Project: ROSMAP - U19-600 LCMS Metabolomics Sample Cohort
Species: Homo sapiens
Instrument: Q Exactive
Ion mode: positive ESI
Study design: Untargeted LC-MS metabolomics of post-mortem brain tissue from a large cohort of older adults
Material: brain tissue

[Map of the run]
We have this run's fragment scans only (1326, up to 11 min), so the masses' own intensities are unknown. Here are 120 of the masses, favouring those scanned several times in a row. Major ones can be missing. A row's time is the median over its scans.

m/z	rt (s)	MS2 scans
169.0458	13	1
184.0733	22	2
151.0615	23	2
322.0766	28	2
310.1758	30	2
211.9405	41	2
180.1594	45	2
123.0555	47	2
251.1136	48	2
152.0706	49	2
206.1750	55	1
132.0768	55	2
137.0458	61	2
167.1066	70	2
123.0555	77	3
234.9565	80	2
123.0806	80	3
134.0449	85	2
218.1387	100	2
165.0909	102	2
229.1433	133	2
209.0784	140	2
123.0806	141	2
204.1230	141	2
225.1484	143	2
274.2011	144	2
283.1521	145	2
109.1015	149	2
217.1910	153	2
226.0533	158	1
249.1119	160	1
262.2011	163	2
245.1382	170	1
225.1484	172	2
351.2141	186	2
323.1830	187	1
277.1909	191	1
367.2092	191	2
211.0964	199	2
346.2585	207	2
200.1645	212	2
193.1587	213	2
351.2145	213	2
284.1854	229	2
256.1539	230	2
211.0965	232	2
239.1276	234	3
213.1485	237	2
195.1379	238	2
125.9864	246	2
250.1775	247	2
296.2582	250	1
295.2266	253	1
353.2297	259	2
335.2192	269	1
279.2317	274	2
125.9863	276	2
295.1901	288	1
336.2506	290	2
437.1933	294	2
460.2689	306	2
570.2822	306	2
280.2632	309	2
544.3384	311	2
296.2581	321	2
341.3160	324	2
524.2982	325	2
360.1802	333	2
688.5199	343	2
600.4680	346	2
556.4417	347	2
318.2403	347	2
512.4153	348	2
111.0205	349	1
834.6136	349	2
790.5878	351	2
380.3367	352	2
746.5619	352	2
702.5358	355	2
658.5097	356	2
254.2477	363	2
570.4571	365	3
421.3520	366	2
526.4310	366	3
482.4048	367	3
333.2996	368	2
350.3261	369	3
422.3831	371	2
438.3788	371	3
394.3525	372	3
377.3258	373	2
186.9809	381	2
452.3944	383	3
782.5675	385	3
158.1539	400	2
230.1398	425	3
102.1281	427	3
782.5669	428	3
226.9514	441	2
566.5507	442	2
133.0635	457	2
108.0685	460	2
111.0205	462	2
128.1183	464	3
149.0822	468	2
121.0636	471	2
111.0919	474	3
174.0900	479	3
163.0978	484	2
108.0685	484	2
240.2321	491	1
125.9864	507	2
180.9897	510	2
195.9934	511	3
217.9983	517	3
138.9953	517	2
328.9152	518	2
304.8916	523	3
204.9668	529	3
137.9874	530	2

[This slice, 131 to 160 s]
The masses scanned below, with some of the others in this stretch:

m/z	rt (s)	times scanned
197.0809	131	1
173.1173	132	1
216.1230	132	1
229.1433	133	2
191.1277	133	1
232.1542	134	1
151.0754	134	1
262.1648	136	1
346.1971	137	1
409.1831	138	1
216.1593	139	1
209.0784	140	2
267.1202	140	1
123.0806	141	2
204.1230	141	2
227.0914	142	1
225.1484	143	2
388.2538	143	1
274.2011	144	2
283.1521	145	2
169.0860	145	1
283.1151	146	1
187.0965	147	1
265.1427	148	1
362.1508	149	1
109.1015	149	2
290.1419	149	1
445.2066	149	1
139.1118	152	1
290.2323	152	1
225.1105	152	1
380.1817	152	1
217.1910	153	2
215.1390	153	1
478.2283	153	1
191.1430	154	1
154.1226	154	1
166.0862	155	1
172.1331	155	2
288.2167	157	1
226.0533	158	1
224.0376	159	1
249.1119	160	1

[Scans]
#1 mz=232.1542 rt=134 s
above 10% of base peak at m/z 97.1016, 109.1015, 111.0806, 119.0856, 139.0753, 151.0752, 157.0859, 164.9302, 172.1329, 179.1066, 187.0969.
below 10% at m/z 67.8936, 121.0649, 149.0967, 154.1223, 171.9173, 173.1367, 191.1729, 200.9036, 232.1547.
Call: Composition C11H22NO4+; not identified further.
Peak formulas, by exact mass:
232.1547: C11H22NO4+ (precursor)
187.0969: C9H15O4+
179.1066: C11H15O2+
172.1329: C9H18NO2+
157.0859: C8H13O3+
154.1223: C9H16NO+
151.0752: C9H11O2+
149.0967: C10H13O+
139.0753: C8H11O2+
121.0649: C8H9O+
119.0856: C9H11+
111.0806: C7H11O+
109.1015: C8H13+
97.1016: C7H13+

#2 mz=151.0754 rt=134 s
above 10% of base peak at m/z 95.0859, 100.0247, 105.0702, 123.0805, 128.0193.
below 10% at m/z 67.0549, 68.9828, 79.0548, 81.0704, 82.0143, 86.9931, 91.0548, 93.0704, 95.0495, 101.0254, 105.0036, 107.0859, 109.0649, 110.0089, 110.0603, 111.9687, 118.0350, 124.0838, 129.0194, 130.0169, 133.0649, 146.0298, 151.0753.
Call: Composition C9H11O2+; not identified further.
Peak formulas, by exact mass:
151.0753: C9H11O2+ (precursor)
123.0805: C8H11O+
107.0859: C8H11+
105.0702: C8H9+
95.0859: C7H11+
95.0495: C6H7O+
93.0704: C7H9+
81.0704: C6H9+
79.0548: C6H7+
67.0549: C5H7+

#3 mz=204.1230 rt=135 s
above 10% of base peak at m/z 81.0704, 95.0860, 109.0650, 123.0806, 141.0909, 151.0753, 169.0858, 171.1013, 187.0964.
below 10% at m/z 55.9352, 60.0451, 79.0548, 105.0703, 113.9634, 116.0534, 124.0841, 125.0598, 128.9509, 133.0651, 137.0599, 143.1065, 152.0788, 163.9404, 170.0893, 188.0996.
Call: Composition C9H18NO4+; not identified further.
Peak formulas, by exact mass:
187.0964: C9H15O4+
169.0858: C9H13O3+
151.0753: C9H11O2+
143.1065: C8H15O2+
141.0909: C8H13O2+
123.0806: C8H11O+
109.0650: C7H9O+
105.0703: C8H9+
95.0860: C7H11+
81.0704: C6H9+
79.0548: C6H7+

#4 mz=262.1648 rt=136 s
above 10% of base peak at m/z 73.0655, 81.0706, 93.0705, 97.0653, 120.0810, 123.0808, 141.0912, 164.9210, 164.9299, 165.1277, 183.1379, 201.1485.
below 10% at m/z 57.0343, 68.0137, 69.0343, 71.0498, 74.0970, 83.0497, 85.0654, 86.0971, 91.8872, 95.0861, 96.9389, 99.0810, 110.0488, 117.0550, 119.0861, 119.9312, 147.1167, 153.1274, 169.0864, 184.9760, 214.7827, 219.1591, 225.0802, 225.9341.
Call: Likely formula C12H20O5 ([M+NH4]+, ion C12H24NO5+).
Peak formulas, by exact mass:
219.1591: C11H23O4+
201.1485: C11H21O3+
183.1379: C11H19O2+
169.0864: C9H13O3+
165.1277: C11H17O+
153.1274: C10H17O+
147.1167: C11H15+
141.0912: C8H13O2+
123.0808: C8H11O+
119.0861: C9H11+
117.0550: C5H9O3+
99.0810: C6H11O+
97.0653: C6H9O+
95.0861: C7H11+
93.0705: C7H9+
85.0654: C5H9O+
83.0497: C5H7O+
81.0706: C6H9+
73.0655: C4H9O+
71.0498: C4H7O+
69.0343: C4H5O+
57.0343: C3H5O+

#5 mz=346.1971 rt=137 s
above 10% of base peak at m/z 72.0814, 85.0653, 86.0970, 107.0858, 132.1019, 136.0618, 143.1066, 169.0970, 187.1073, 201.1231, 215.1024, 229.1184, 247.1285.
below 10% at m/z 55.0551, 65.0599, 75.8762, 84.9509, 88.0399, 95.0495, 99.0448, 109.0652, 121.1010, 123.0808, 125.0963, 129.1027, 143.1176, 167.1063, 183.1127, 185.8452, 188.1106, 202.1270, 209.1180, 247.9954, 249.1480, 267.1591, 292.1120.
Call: Likely formula C15H27N3O6 ([M+H]+, ion C15H28N3O6+). Likely class: Polypeptides.
Possible structures for C15H27N3O6 [M+H]+ (probability):
Val-Asp-Ile, CCC(C)C(NC(=O)C(CC(=O)O)NC(=O)C(N)C(C)C)C(=O)O (9%)
Val-Asp-Leu, CC(C)CC(NC(=O)C(CC(=O)O)NC(=O)C(N)C(C)C)C(=O)O (7%)
not listed (84%)
Peak formulas, by exact mass:
247.1285: C10H19N2O5+
229.1184: C10H17N2O4+
215.1024: C9H15N2O4+
209.1180: C12H17O3+
201.1231: C9H17N2O3+
187.1073: C8H15N2O3+
183.1127: C9H15N2O2+
169.0970: C8H13N2O2+
167.1063: C10H15O2+
143.1176: C7H15N2O+
143.1066: C8H15O2+
132.1019: C6H14NO2+
129.1027: C6H13N2O+
125.0963: C8H13O+
123.0808: C8H11O+
121.1010: C9H13+
109.0652: C7H9O+
107.0858: C8H11+
99.0448: C5H7O2+
95.0495: C6H7O+
88.0399: C3H6NO2+
86.0970: C5H12N+
85.0653: C5H9O+
72.0814: C4H10N+
55.0551: C4H7+

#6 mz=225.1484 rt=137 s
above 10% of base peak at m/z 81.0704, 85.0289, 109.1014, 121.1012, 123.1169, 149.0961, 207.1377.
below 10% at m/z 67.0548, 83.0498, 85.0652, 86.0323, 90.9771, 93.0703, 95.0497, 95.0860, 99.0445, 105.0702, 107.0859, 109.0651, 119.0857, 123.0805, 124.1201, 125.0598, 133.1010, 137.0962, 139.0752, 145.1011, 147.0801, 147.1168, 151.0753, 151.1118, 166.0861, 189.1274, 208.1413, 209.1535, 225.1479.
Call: Composition C13H21O3+; not identified further.
Peak formulas, by exact mass:
225.1479: C13H21O3+ (precursor)
207.1377: C13H19O2+
189.1274: C13H17O+
149.0961: C10H13O+
147.1168: C11H15+
125.0598: C7H9O2+
123.1169: C9H15+
123.0805: C8H11O+
121.1012: C9H13+
119.0857: C9H11+
109.1014: C8H13+
107.0859: C8H11+
105.0702: C8H9+
99.0445: C5H7O2+
95.0860: C7H11+
93.0703: C7H9+
85.0289: C4H5O2+
81.0704: C6H9+

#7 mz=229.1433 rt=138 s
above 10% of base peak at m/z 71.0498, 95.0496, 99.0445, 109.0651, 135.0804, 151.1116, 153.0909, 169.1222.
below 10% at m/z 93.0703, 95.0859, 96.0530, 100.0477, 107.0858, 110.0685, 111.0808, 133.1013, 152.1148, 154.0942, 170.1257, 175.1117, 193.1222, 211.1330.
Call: Likely formula C12H20O4 ([M+H]+, ion C12H21O4+).
Peak formulas, by exact mass:
211.1330: C12H19O3+
169.1222: C10H17O2+
153.0909: C9H13O2+
151.1116: C10H15O+
135.0804: C9H11O+
133.1013: C10H13+
109.0651: C7H9O+
99.0445: C5H7O2+
95.0859: C7H11+
95.0496: C6H7O+
93.0703: C7H9+
71.0498: C4H7O+

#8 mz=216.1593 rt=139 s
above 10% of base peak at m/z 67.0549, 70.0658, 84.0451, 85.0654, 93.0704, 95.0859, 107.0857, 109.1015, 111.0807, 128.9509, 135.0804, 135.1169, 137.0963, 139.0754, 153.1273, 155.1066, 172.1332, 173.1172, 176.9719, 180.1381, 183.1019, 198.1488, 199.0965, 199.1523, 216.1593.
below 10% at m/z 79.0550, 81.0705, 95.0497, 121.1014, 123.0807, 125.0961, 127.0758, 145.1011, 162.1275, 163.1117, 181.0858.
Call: Likely formula C11H21NO3 ([M+H]+, ion C11H22NO3+).
Peak formulas, by exact mass:
216.1593: C11H22NO3+ (precursor)
198.1488: C11H20NO2+
180.1381: C11H18NO+
173.1172: C9H17O3+
172.1332: C9H18NO2+
163.1117: C11H15O+
162.1275: C11H16N+
155.1066: C9H15O2+
153.1273: C10H17O+
145.1011: C11H13+
139.0754: C8H11O2+
137.0963: C9H13O+
135.1169: C10H15+
135.0804: C9H11O+
127.0758: C7H11O2+
125.0961: C8H13O+
123.0807: C8H11O+
121.1014: C9H13+
111.0807: C7H11O+
109.1015: C8H13+
107.0857: C8H11+
95.0859: C7H11+
95.0497: C6H7O+
93.0704: C7H9+
85.0654: C5H9O+
84.0451: C4H6NO+
81.0705: C6H9+
79.0550: C6H7+
70.0658: C4H8N+
67.0549: C5H7+

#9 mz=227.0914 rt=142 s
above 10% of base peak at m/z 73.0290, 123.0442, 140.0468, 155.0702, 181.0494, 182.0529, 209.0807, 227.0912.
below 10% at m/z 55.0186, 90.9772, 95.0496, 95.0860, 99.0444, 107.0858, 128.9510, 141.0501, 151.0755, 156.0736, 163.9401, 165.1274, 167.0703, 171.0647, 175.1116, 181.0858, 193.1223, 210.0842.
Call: Likely formula C11H14O5 ([M+H]+, ion C11H15O5+). Likely class: Organooxygen compounds.
Possible structures for C11H14O5 [M+H]+ (probability):
COc1cc(C(=O)CCO)cc(OC)c1O (44%)
COc1cc(C(=O)CCO)cc(CO)c1O (3%)
not listed (53%)
Peak formulas, by exact mass:
227.0912: C11H15O5+ (precursor)
209.0807: C11H13O4+
181.0858: C10H13O3+
181.0494: C9H9O4+
155.0702: C8H11O3+
140.0468: C7H8O3+•
123.0442: C7H7O2+
99.0444: C5H7O2+
95.0496: C6H7O+
73.0290: C3H5O2+
55.0186: C3H3O+

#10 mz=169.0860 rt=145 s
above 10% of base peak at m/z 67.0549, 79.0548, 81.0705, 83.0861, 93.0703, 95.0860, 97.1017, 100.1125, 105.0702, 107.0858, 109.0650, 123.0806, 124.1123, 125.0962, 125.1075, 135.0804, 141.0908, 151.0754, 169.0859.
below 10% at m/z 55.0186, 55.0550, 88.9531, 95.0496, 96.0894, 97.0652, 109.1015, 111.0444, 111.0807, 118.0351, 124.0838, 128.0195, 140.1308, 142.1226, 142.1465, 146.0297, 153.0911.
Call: Composition C9H13O3+; not identified further.
Peak formulas, by exact mass:
169.0859: C9H13O3+ (precursor)
151.0754: C9H11O2+
141.0908: C8H13O2+
125.0962: C8H13O+
123.0806: C8H11O+
111.0807: C7H11O+
111.0444: C6H7O2+
109.0650: C7H9O+
107.0858: C8H11+
105.0702: C8H9+
97.1017: C7H13+
97.0652: C6H9O+
95.0860: C7H11+
95.0496: C6H7O+
93.0703: C7H9+
83.0861: C6H11+
81.0705: C6H9+
79.0548: C6H7+
67.0549: C5H7+
55.0550: C4H7+

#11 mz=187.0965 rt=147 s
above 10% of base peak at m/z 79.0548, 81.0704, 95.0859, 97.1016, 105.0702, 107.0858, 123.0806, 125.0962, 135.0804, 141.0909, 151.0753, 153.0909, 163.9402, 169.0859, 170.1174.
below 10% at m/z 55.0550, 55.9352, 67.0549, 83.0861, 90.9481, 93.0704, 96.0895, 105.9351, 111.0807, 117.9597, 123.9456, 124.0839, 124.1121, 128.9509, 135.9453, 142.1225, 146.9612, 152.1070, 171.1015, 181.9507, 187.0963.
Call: Composition C9H15O4+; not identified further.
Peak formulas, by exact mass:
187.0963: C9H15O4+ (precursor)
169.0859: C9H13O3+
151.0753: C9H11O2+
141.0909: C8H13O2+
125.0962: C8H13O+
123.0806: C8H11O+
111.0807: C7H11O+
107.0858: C8H11+
105.0702: C8H9+
97.1016: C7H13+
95.0859: C7H11+
93.0704: C7H9+
83.0861: C6H11+
81.0704: C6H9+
79.0548: C6H7+
67.0549: C5H7+
55.0550: C4H7+

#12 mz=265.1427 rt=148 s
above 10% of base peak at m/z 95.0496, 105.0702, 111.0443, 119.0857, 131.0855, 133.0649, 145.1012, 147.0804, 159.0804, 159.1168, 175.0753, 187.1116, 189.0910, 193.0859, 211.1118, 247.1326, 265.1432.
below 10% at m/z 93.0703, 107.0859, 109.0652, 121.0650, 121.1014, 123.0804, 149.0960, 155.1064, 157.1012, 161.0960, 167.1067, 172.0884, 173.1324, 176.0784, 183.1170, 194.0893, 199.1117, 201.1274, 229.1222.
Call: Composition C15H21O4+; not identified further.
Peak formulas, by exact mass:
265.1432: C15H21O4+ (precursor)
247.1326: C15H19O3+
229.1222: C15H17O2+
211.1118: C15H15O+
201.1274: C14H17O+
199.1117: C14H15O+
193.0859: C11H13O3+
189.0910: C12H13O2+
187.1116: C13H15O+
183.1170: C14H15+
175.0753: C11H11O2+
173.1324: C13H17+
167.1067: C10H15O2+
161.0960: C11H13O+
159.1168: C12H15+
159.0804: C11H11O+
157.1012: C12H13+
155.1064: C9H15O2+
149.0960: C10H13O+
147.0804: C10H11O+
145.1012: C11H13+
133.0649: C9H9O+
131.0855: C10H11+
123.0804: C8H11O+
121.1014: C9H13+
121.0650: C8H9O+
119.0857: C9H11+
111.0443: C6H7O2+
109.0652: C7H9O+
107.0859: C8H11+
105.0702: C8H9+
95.0496: C6H7O+
93.0703: C7H9+

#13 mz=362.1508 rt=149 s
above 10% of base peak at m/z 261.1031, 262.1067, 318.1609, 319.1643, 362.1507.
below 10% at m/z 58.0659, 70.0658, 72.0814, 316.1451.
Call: Best structure, with high confidence: Levofloxacin, CC1COc2c(N3CCN(C)CC3)c(F)cc3c(=O)c(C(=O)O)cn1c23 (C18H20FN3O4, [M+H]+). Likely class: Quinolines and derivatives.
Possible structures for C18H20FN3O4 [M+H]+ (probability):
Levofloxacin, CC1COc2c(N3CCN(C)CC3)c(F)cc3c(=O)c(C(=O)O)cn1c23 (92%)
not listed (8%)
Peak formulas, by exact mass:
362.1507: C18H21FN3O4+ (precursor)
318.1609: C17H21FN3O2+
58.0659: C3H8N+

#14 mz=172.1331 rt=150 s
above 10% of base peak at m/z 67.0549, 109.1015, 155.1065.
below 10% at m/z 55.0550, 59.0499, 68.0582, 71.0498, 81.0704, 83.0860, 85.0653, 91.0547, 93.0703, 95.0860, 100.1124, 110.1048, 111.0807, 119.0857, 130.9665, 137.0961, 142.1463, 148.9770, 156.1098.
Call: Likely formula C9H14O2 ([M+NH4]+, ion C9H18NO2+).
Peak formulas, by exact mass:
155.1065: C9H15O2+
137.0961: C9H13O+
119.0857: C9H11+
109.1015: C8H13+
95.0860: C7H11+
83.0860: C6H11+
81.0704: C6H9+
67.0549: C5H7+
59.0499: C3H7O+

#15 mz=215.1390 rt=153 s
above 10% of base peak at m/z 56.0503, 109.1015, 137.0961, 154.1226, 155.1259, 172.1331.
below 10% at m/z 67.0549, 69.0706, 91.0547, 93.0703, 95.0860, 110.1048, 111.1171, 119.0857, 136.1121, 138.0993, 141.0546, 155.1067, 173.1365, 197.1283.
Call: Composition C10H19N2O3+; not identified further.
Peak formulas, by exact mass:
172.1331: C9H18NO2+
154.1226: C9H16NO+
137.0961: C9H13O+
119.0857: C9H11+
109.1015: C8H13+
69.0706: C5H9+
67.0549: C5H7+
56.0503: C3H6N+

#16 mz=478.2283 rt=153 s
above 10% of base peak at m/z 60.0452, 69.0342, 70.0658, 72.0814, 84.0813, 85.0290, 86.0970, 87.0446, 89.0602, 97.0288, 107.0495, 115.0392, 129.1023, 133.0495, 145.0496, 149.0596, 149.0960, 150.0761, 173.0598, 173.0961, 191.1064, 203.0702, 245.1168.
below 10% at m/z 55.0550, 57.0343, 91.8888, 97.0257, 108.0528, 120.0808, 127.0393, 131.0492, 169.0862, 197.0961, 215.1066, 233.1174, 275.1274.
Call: Composition C21H36NO11+; not identified further. Likely class: Fatty Acyls.
Peak formulas, by exact mass:
245.1168: C15H17O3+
233.1174: C14H17O3+
215.1066: C14H15O2+
203.0702: C12H11O3+
197.0961: C14H13O+
191.1064: C12H15O2+
173.0961: C12H13O+
173.0598: C11H9O2+
169.0862: C9H13O3+
150.0761: C5H12NO4+
149.0960: C10H13O+
149.0596: C9H9O2+
145.0496: C6H9O4+
133.0495: C5H9O4+
131.0492: C9H7O+
127.0393: C6H7O3+
115.0392: C5H7O3+
107.0495: C7H7O+
97.0288: C5H5O2+
89.0602: C4H9O2+
87.0446: C4H7O2+
85.0290: C4H5O2+
69.0342: C4H5O+
57.0343: C3H5O+
55.0550: C4H7+

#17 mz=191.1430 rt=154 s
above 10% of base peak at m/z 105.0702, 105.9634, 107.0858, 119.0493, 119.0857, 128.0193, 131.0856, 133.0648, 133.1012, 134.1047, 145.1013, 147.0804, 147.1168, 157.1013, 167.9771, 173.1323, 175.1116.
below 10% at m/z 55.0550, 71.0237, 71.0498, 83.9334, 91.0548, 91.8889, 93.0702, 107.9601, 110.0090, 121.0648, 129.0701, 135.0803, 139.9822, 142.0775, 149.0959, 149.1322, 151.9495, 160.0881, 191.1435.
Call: Composition C13H19O+; not identified further.
Peak formulas, by exact mass:
191.1435: C13H19O+ (precursor)
175.1116: C12H15O+
173.1323: C13H17+
157.1013: C12H13+
149.1322: C11H17+
149.0959: C10H13O+
147.1168: C11H15+
147.0804: C10H11O+
145.1013: C11H13+
135.0803: C9H11O+
133.1012: C10H13+
133.0648: C9H9O+
131.0856: C10H11+
129.0701: C10H9+
121.0648: C8H9O+
119.0857: C9H11+
119.0493: C8H7O+
107.0858: C8H11+
105.0702: C8H9+
93.0702: C7H9+
91.0548: C7H7+
71.0498: C4H7O+
55.0550: C4H7+

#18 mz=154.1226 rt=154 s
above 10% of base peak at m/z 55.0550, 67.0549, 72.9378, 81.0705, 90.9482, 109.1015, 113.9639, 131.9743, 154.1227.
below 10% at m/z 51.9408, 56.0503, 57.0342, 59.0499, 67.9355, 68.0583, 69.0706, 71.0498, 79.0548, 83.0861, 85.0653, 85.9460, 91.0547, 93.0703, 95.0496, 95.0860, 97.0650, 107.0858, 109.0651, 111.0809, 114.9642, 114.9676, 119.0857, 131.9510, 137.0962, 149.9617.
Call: Composition C9H16NO+; not identified further.
Peak formulas, by exact mass:
154.1227: C9H16NO+ (precursor)
137.0962: C9H13O+
111.0809: C7H11O+
109.1015: C8H13+
107.0858: C8H11+
95.0860: C7H11+
93.0703: C7H9+
91.0547: C7H7+
83.0861: C6H11+
81.0705: C6H9+
69.0706: C5H9+
67.0549: C5H7+
59.0499: C3H7O+
56.0503: C3H6N+
55.0550: C4H7+

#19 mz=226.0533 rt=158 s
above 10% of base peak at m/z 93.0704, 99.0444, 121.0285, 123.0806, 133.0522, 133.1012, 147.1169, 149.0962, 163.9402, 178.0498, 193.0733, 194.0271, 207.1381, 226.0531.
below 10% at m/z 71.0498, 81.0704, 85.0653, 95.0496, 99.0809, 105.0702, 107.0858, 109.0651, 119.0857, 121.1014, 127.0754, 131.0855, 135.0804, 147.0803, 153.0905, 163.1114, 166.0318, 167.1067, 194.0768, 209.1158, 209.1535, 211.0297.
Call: Formula only (level 4): C10H11NO3S, [M+H]+.
Peak formulas, by exact mass:
226.0531: C10H12NO3S+ (precursor)
194.0271: C9H8NO2S+
193.0733: C10H11NO3+•
178.0498: C9H8NO3+
166.0318: C8H8NOS+
147.0803: C10H11O+
135.0804: C9H11O+
133.0522: C8H7NO+•
131.0855: C10H11+
127.0754: C7H11O2+
123.0806: C8H11O+
121.0285: C7H5O2+
119.0857: C9H11+
109.0651: C7H9O+
107.0858: C8H11+
105.0702: C8H9+
99.0444: C5H7O2+
95.0496: C6H7O+
93.0704: C7H9+
85.0653: C5H9O+
81.0704: C6H9+
71.0498: C4H7O+

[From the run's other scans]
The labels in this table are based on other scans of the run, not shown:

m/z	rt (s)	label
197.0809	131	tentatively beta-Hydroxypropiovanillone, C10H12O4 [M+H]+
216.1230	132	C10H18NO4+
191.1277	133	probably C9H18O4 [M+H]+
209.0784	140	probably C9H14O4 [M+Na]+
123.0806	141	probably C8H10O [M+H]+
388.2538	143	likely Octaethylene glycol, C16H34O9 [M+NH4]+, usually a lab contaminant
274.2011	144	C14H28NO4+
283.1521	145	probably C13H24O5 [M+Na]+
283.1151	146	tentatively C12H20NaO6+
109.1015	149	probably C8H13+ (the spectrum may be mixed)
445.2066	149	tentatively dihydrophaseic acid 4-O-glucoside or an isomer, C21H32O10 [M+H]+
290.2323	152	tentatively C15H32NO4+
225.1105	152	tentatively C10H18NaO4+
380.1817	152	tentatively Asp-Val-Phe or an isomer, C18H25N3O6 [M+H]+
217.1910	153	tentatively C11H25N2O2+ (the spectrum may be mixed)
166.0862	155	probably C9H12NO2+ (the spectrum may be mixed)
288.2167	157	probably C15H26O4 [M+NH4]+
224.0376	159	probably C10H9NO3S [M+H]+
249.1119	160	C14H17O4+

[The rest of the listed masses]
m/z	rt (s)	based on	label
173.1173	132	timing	probably [M+H-H2O]+ of the molecule that gives 191.1277 (C9H18O4)
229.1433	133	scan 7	probably C12H20O4 [M+H]+
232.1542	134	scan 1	C11H22NO4+
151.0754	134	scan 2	C9H11O2+
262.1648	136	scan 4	probably C12H20O5 [M+NH4]+
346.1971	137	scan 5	probably C15H27N3O6 [M+H]+
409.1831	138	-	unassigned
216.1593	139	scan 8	probably C11H21NO3 [M+H]+
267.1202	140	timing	probably [M+Na]+ of the molecule that gives 262.1648 (C12H20O5)
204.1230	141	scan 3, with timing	probably [M+NH4]+ of the molecule that gives 209.0784 (C9H14O4)
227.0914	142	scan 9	probably C11H14O5 [M+H]+
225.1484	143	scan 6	C13H21O3+
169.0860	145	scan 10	C9H13O3+
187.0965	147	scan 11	C9H15O4+
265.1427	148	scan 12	C15H21O4+
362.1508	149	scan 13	Levofloxacin, C18H20FN3O4 [M+H]+
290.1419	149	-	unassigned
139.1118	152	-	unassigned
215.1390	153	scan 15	C10H19N2O3+
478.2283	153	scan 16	C21H36NO11+
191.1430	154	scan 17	C13H19O+
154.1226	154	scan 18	C9H16NO+
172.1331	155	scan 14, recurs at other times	probably C9H14O2 [M+NH4]+ (perhaps background, or a peak's tail)
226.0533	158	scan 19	probably C10H11NO3S [M+H]+

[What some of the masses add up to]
- At 133 s, 2 masses probably come from one molecule, C9H18O4: 191.1277 [M+H]+ and 173.1173 [M+H-H2O]+.
- At 136 s, 2 masses probably come from one molecule, C12H20O5: 262.1648 [M+NH4]+ and 267.1202 [M+Na]+.
- At 140 s, 2 masses probably come from one molecule, C9H14O4: 209.0784 [M+Na]+ and 204.1230 [M+NH4]+.